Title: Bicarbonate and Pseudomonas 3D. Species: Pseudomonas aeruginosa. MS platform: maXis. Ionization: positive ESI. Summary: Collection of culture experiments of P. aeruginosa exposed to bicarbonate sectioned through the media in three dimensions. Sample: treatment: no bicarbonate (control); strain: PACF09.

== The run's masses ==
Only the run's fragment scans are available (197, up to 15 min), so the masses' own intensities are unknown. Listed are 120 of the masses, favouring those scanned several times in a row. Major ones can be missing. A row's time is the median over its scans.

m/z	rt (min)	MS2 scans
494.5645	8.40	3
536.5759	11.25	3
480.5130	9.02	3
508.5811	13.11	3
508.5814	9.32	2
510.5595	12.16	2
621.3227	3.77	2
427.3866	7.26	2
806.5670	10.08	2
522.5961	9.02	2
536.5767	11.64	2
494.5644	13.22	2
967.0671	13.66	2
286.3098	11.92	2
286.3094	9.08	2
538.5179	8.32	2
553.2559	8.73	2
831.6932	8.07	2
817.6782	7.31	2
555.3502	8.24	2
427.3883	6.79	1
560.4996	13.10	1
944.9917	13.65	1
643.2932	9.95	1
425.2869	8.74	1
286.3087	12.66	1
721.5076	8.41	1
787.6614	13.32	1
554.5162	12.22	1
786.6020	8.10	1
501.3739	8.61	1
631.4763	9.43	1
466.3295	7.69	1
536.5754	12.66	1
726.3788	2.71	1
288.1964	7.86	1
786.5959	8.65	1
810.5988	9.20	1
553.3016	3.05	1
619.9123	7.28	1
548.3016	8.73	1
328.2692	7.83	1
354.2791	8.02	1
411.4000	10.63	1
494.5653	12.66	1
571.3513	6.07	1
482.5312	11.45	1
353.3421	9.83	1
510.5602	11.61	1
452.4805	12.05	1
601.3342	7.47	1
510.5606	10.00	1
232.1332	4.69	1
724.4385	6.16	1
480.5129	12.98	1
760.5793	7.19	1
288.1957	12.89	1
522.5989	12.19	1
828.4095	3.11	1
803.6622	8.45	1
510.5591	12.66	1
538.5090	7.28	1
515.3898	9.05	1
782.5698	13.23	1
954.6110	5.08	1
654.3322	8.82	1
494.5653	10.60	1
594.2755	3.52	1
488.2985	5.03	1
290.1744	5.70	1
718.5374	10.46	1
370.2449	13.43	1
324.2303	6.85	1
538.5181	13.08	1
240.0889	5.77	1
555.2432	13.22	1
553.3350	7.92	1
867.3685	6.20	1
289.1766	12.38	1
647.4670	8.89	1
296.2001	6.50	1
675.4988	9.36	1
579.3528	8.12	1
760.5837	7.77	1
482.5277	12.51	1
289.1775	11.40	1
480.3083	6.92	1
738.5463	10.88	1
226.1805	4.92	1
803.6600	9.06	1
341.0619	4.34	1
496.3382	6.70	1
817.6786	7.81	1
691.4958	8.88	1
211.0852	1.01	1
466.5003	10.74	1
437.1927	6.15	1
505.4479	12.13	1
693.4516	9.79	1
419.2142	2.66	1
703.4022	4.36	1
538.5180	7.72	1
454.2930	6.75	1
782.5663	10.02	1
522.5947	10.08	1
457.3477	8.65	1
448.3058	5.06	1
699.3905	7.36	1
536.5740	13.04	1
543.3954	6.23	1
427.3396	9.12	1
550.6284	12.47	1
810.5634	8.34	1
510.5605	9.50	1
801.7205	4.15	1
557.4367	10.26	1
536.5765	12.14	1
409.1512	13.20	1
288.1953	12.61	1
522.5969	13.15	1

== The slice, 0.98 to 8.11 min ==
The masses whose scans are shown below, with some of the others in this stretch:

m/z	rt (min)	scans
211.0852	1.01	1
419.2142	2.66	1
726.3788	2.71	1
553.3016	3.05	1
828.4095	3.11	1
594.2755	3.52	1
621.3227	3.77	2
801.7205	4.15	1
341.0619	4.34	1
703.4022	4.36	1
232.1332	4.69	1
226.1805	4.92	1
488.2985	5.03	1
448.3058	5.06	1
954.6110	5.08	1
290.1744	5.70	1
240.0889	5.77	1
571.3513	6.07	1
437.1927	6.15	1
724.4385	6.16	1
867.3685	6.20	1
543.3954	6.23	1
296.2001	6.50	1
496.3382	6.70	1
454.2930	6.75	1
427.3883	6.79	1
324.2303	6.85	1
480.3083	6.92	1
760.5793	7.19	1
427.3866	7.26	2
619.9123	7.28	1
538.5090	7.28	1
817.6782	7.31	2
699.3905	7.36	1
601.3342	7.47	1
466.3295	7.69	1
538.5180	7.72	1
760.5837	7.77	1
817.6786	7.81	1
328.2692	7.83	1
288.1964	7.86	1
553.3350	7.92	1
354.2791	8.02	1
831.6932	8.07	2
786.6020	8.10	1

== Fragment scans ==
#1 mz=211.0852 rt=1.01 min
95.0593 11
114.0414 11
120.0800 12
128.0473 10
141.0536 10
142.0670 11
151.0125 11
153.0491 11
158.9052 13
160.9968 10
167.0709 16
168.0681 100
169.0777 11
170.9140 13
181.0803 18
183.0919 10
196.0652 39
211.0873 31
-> Tentative composition C13H11N2O+.

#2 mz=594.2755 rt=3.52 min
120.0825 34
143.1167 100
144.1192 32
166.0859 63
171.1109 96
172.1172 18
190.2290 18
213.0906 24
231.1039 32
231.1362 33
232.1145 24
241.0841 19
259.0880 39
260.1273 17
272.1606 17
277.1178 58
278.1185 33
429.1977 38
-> No annotation.

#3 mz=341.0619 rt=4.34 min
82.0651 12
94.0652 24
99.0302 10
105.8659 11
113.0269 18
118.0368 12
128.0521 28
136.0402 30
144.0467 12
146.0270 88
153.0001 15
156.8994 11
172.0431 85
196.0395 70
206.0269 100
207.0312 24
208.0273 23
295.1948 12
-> Tentative composition C14H17N2O4S2+.
Annotated peaks:
206.0269 = C10H8NO2S+
172.0431 = C7H10NO2S+
153.0001 = C7H5O2S+
146.0270 = C5H8NO2S+
144.0467 = C6H10NOS+
136.0402 = C7H6NO2+
128.0521 = C6H10NS+
94.0652 = C6H8N+
82.0651 = C5H8N+

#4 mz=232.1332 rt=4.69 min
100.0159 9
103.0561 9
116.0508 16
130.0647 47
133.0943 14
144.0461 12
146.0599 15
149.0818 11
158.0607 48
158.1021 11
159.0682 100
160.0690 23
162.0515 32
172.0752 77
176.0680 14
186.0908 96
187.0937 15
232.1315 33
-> [M+H]+ of C14H17NO2; best candidate, uncertain: 1-hydroxy-2-pentylquinolin-4-one, CCCCCc1cc(=O)c2ccccc2n1O.
Candidates for C14H17NO2 [M+H]+, with the chance of each:
1-hydroxy-2-pentylquinolin-4-one, CCCCCc1cc(=O)c2ccccc2n1O, p=0.54
not listed, p=0.46
Annotated peaks:
232.1315 = precursor
186.0908 = C12H12NO+ (loss of C2H6O)
172.0752 = C11H10NO+ (loss of C3H8O)
159.0682 = C10H9NO+•
158.0607 = C10H8NO+ (loss of C4H10O)
146.0599 = C9H8NO+ (loss of C5H10O)
130.0647 = C9H8N+

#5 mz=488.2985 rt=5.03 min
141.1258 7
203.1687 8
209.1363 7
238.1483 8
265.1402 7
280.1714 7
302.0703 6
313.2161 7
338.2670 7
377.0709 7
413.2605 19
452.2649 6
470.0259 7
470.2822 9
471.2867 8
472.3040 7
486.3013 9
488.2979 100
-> Composition C26H43NNaO6+; not identified further.

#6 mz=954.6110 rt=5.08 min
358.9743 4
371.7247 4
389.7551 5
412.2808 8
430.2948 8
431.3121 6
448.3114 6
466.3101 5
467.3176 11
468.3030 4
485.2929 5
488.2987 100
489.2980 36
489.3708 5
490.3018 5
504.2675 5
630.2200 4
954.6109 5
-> Composition C52H86N2NaO12+; not identified further. The selected precursor is its M+1 isotope peak.

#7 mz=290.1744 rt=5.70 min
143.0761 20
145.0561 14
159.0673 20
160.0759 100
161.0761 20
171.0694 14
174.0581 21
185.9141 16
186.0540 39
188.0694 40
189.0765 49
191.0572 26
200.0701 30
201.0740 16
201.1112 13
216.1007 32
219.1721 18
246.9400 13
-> Tentative composition C17H24NO3+. Some main peaks are unassigned, so the spectrum may be mixed.

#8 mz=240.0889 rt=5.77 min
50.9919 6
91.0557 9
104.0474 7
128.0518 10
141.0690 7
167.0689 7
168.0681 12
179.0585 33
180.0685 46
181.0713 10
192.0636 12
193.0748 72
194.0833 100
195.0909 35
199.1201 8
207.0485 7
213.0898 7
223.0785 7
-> Mass differences fit CH2O2 to 194.0833, C2H4O2 to 180.0685.

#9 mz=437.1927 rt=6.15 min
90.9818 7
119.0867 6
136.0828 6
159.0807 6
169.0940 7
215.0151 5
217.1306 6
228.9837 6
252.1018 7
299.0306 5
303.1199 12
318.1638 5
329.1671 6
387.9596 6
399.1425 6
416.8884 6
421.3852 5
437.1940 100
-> Tentative composition C24H30NaO6+. This scan alone may not settle the call.

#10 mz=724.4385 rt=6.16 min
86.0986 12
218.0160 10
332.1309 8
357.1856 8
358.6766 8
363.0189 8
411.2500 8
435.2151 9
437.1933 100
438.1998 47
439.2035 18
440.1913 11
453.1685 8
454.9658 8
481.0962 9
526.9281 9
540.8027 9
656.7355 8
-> Tentative formulas, best first: C35H67NO12P+, score 0.13.

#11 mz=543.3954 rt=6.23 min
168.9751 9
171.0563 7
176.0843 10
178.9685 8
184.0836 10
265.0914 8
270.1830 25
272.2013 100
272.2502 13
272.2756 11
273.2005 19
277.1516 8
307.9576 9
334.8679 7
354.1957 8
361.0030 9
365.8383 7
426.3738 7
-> Tentative composition C36H51N2O2+. This scan alone may not settle the call.
Annotated peaks:
272.2502 = C20H32+•
272.2013 = C18H26NO+
270.1830 = C18H24NO+
171.0563 = C10H7N2O+

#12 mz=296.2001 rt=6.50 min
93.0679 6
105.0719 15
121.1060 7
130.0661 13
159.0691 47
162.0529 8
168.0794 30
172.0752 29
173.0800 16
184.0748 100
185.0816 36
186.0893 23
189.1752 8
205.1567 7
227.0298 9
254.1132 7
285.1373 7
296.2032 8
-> Small ions: 130.0661 C9H8N+.

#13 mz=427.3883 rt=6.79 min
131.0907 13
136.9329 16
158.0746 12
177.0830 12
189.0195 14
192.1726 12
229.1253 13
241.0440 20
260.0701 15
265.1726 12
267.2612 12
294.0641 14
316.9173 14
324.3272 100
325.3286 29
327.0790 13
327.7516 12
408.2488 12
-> Tentative composition C25H51N2O3+. This scan alone may not settle the call. Some main peaks are unassigned, so the spectrum may be mixed.

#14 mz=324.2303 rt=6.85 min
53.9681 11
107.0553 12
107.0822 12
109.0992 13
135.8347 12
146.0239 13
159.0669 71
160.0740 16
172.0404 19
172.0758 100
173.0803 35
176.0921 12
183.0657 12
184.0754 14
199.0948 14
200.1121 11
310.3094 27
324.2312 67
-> Tentative composition C22H30NO+. Some main peaks are unassigned, so the spectrum may be mixed.

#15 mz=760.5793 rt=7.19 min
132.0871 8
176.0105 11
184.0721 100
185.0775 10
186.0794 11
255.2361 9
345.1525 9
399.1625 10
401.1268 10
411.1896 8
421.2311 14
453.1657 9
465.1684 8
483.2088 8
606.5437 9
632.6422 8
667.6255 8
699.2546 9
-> Tentatively the lipid PC 34:1 (C42H82NO8P, [M+H]+). This scan alone may not settle the call.
Annotated peaks:
667.6255 = C42H83O5+ (loss of NO3P)
606.5437 = C38H72NO4+
421.2311 = C20H38O7P+
184.0721 = C5H15NO4P+
176.0105 = C5H7NO4P+

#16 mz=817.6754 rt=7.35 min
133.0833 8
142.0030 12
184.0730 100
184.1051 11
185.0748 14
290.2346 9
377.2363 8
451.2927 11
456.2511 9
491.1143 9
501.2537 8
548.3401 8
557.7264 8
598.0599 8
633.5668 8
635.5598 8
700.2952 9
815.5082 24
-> Tentatively the lipid PC O-38:2 (C46H90NO7P, [M+NH4]+). This scan alone may not settle the call.
Annotated peaks:
451.2927 = C21H44N2O6P+
184.0730 = C5H15NO4P+

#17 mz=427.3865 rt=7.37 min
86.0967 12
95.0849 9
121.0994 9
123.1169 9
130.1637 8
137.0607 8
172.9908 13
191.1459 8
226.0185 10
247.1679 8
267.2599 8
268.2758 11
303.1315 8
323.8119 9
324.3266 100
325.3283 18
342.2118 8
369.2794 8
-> Ion C25H51N2O3+, likely [M+H]+ of C25H50N2O3; structure open. This scan alone may not settle the call.
Candidates for C25H50N2O3 [M+H]+, with the chance of each:
carboxymethyl-dimethyl-[3-(octadecanoylamino)propyl]azanium, CCCCCCCCCCCCCCCCCC(=O)NCCC[N+](C)(C)CC(=O)[O-], p=0.36
CC(C)CCCCCCCCCCCCCCC(=O)NCCC[N+](C)(C)CC(=O)[O-], p=0.08
not listed, p=0.56
Annotated peaks:
324.3266 = C21H42NO+
137.0607 = C8H9O2+
123.1169 = C9H15+
95.0849 = C7H11+
86.0967 = C5H12N+

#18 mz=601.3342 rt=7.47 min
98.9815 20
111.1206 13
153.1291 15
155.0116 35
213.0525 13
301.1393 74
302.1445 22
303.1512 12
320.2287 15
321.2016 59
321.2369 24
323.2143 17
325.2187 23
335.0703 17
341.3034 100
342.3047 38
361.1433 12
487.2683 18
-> Tentatively the lipid LPI 18:0 (C27H53O12P, [M+H]+).
Annotated peaks:
487.2683 = C21H44O10P+
341.3034 = C21H41O3+
301.1393 = C11H26O7P+
213.0525 = C6H14O6P+

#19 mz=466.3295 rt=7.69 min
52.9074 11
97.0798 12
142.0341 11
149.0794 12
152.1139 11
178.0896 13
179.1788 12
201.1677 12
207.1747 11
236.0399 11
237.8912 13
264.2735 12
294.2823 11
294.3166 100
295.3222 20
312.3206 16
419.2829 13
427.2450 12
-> Tentative composition C23H49NO6P+.

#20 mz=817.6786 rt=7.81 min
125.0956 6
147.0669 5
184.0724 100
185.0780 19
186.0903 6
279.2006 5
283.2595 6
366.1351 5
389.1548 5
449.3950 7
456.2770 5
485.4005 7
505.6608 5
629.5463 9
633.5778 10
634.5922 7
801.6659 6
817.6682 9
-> Tentatively the lipid PC O-38:2 (C46H90NO7P, [M+NH4]+).
Annotated peaks:
817.6682 = precursor
186.0903 = C12H12NO+
184.0724 = C5H15NO4P+
125.0956 = C8H13O+

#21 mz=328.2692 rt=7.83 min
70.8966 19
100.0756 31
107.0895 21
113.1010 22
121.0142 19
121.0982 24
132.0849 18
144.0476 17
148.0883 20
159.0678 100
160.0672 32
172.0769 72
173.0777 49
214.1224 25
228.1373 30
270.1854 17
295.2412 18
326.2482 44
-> Unknown.

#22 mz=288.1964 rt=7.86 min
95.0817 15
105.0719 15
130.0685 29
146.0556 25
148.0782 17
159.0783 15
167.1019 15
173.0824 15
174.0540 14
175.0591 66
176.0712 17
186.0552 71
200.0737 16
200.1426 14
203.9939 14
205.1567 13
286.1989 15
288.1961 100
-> Tentative composition C18H26NO2+. Some main peaks are unassigned, so the spectrum may be mixed.

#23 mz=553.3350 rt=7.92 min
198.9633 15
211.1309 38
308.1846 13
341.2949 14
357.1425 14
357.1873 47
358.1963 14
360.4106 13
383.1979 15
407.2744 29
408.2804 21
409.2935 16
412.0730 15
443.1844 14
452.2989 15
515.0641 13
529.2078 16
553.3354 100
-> Mass differences fit C6H10O4 to 407.2744.

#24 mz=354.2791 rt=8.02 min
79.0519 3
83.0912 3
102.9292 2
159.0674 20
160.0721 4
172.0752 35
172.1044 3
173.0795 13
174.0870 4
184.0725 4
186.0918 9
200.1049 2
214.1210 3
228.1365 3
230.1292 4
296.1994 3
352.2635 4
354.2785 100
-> Ion C24H36NO+, likely [M+H]+ of C24H35NO; structure open.
Candidates for C24H35NO [M+H]+, with the chance of each:
CCCCCC=CCCCCCCCCc1cc(=O)c2ccccc2[nH]1 (in silico), p=0.09
1-ethyl-2-[(E)-tridec-1-enyl]quinolin-4-one, CCCCCCCCCCCC=Cc1cc(=O)c2ccccc2n1CC, p=0.04
not listed, p=0.87
Annotated peaks:
354.2785 = precursor
296.1994 = C20H26NO+ (loss of C4H10)
228.1365 = C15H18NO+
214.1210 = C14H16NO+
186.0918 = C12H12NO+
172.0752 = C11H10NO+
159.0674 = C10H9NO+•

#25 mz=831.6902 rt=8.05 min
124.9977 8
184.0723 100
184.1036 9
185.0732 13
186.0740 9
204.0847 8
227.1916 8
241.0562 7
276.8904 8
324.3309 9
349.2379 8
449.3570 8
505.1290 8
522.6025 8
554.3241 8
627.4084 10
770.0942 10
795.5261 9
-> Tentative composition C47H96N2O7P+.
Annotated peaks:
241.0562 = C6H14N2O6P+
184.0723 = C5H15NO4P+
124.9977 = C4HN2O3+

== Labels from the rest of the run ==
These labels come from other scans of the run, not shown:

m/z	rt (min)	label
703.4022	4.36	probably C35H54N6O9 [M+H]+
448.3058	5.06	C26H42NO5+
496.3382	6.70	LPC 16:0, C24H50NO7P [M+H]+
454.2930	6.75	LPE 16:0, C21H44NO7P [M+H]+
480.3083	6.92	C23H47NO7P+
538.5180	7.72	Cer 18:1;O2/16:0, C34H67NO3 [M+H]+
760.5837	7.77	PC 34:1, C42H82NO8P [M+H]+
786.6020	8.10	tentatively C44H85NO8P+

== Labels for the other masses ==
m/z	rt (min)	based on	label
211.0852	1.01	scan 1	tentatively C13H11N2O+
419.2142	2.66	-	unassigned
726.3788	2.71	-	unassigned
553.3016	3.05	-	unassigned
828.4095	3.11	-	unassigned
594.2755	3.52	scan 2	unassigned
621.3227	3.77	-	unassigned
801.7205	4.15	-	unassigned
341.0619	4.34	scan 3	tentatively C14H17N2O4S2+
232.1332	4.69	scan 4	tentatively 1-hydroxy-2-pentylquinolin-4-one, C14H17NO2 [M+H]+
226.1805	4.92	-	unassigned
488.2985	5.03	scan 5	probably C26H43NNaO6+
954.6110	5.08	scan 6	perhaps an isotope peak of C52H86N2NaO12+
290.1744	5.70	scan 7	tentatively C17H24NO3+ (the spectrum may be mixed)
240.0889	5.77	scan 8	unassigned
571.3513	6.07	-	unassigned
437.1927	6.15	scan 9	tentatively C24H30NaO6+
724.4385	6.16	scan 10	unassigned
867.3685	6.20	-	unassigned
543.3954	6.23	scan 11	tentatively C36H51N2O2+
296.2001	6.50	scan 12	unassigned
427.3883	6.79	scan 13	tentatively C25H51N2O3+ (the spectrum may be mixed)
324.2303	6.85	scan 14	tentatively C22H30NO+ (the spectrum may be mixed)
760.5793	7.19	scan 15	tentatively PC 34:1, C42H82NO8P [M+H]+
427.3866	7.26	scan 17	probably C25H50N2O3 [M+H]+
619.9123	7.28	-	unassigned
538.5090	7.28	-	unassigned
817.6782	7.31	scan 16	tentatively PC O-38:2, C46H90NO7P [M+NH4]+
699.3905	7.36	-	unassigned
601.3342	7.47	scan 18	tentatively LPI 18:0, C27H53O12P [M+H]+
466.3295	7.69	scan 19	tentatively C23H49NO6P+
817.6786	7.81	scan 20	tentatively PC O-38:2, C46H90NO7P [M+NH4]+
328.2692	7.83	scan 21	unassigned
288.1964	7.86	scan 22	tentatively C18H26NO2+ (the spectrum may be mixed)
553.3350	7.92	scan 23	unassigned
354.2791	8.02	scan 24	probably C24H35NO [M+H]+
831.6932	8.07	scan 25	tentatively C47H96N2O7P+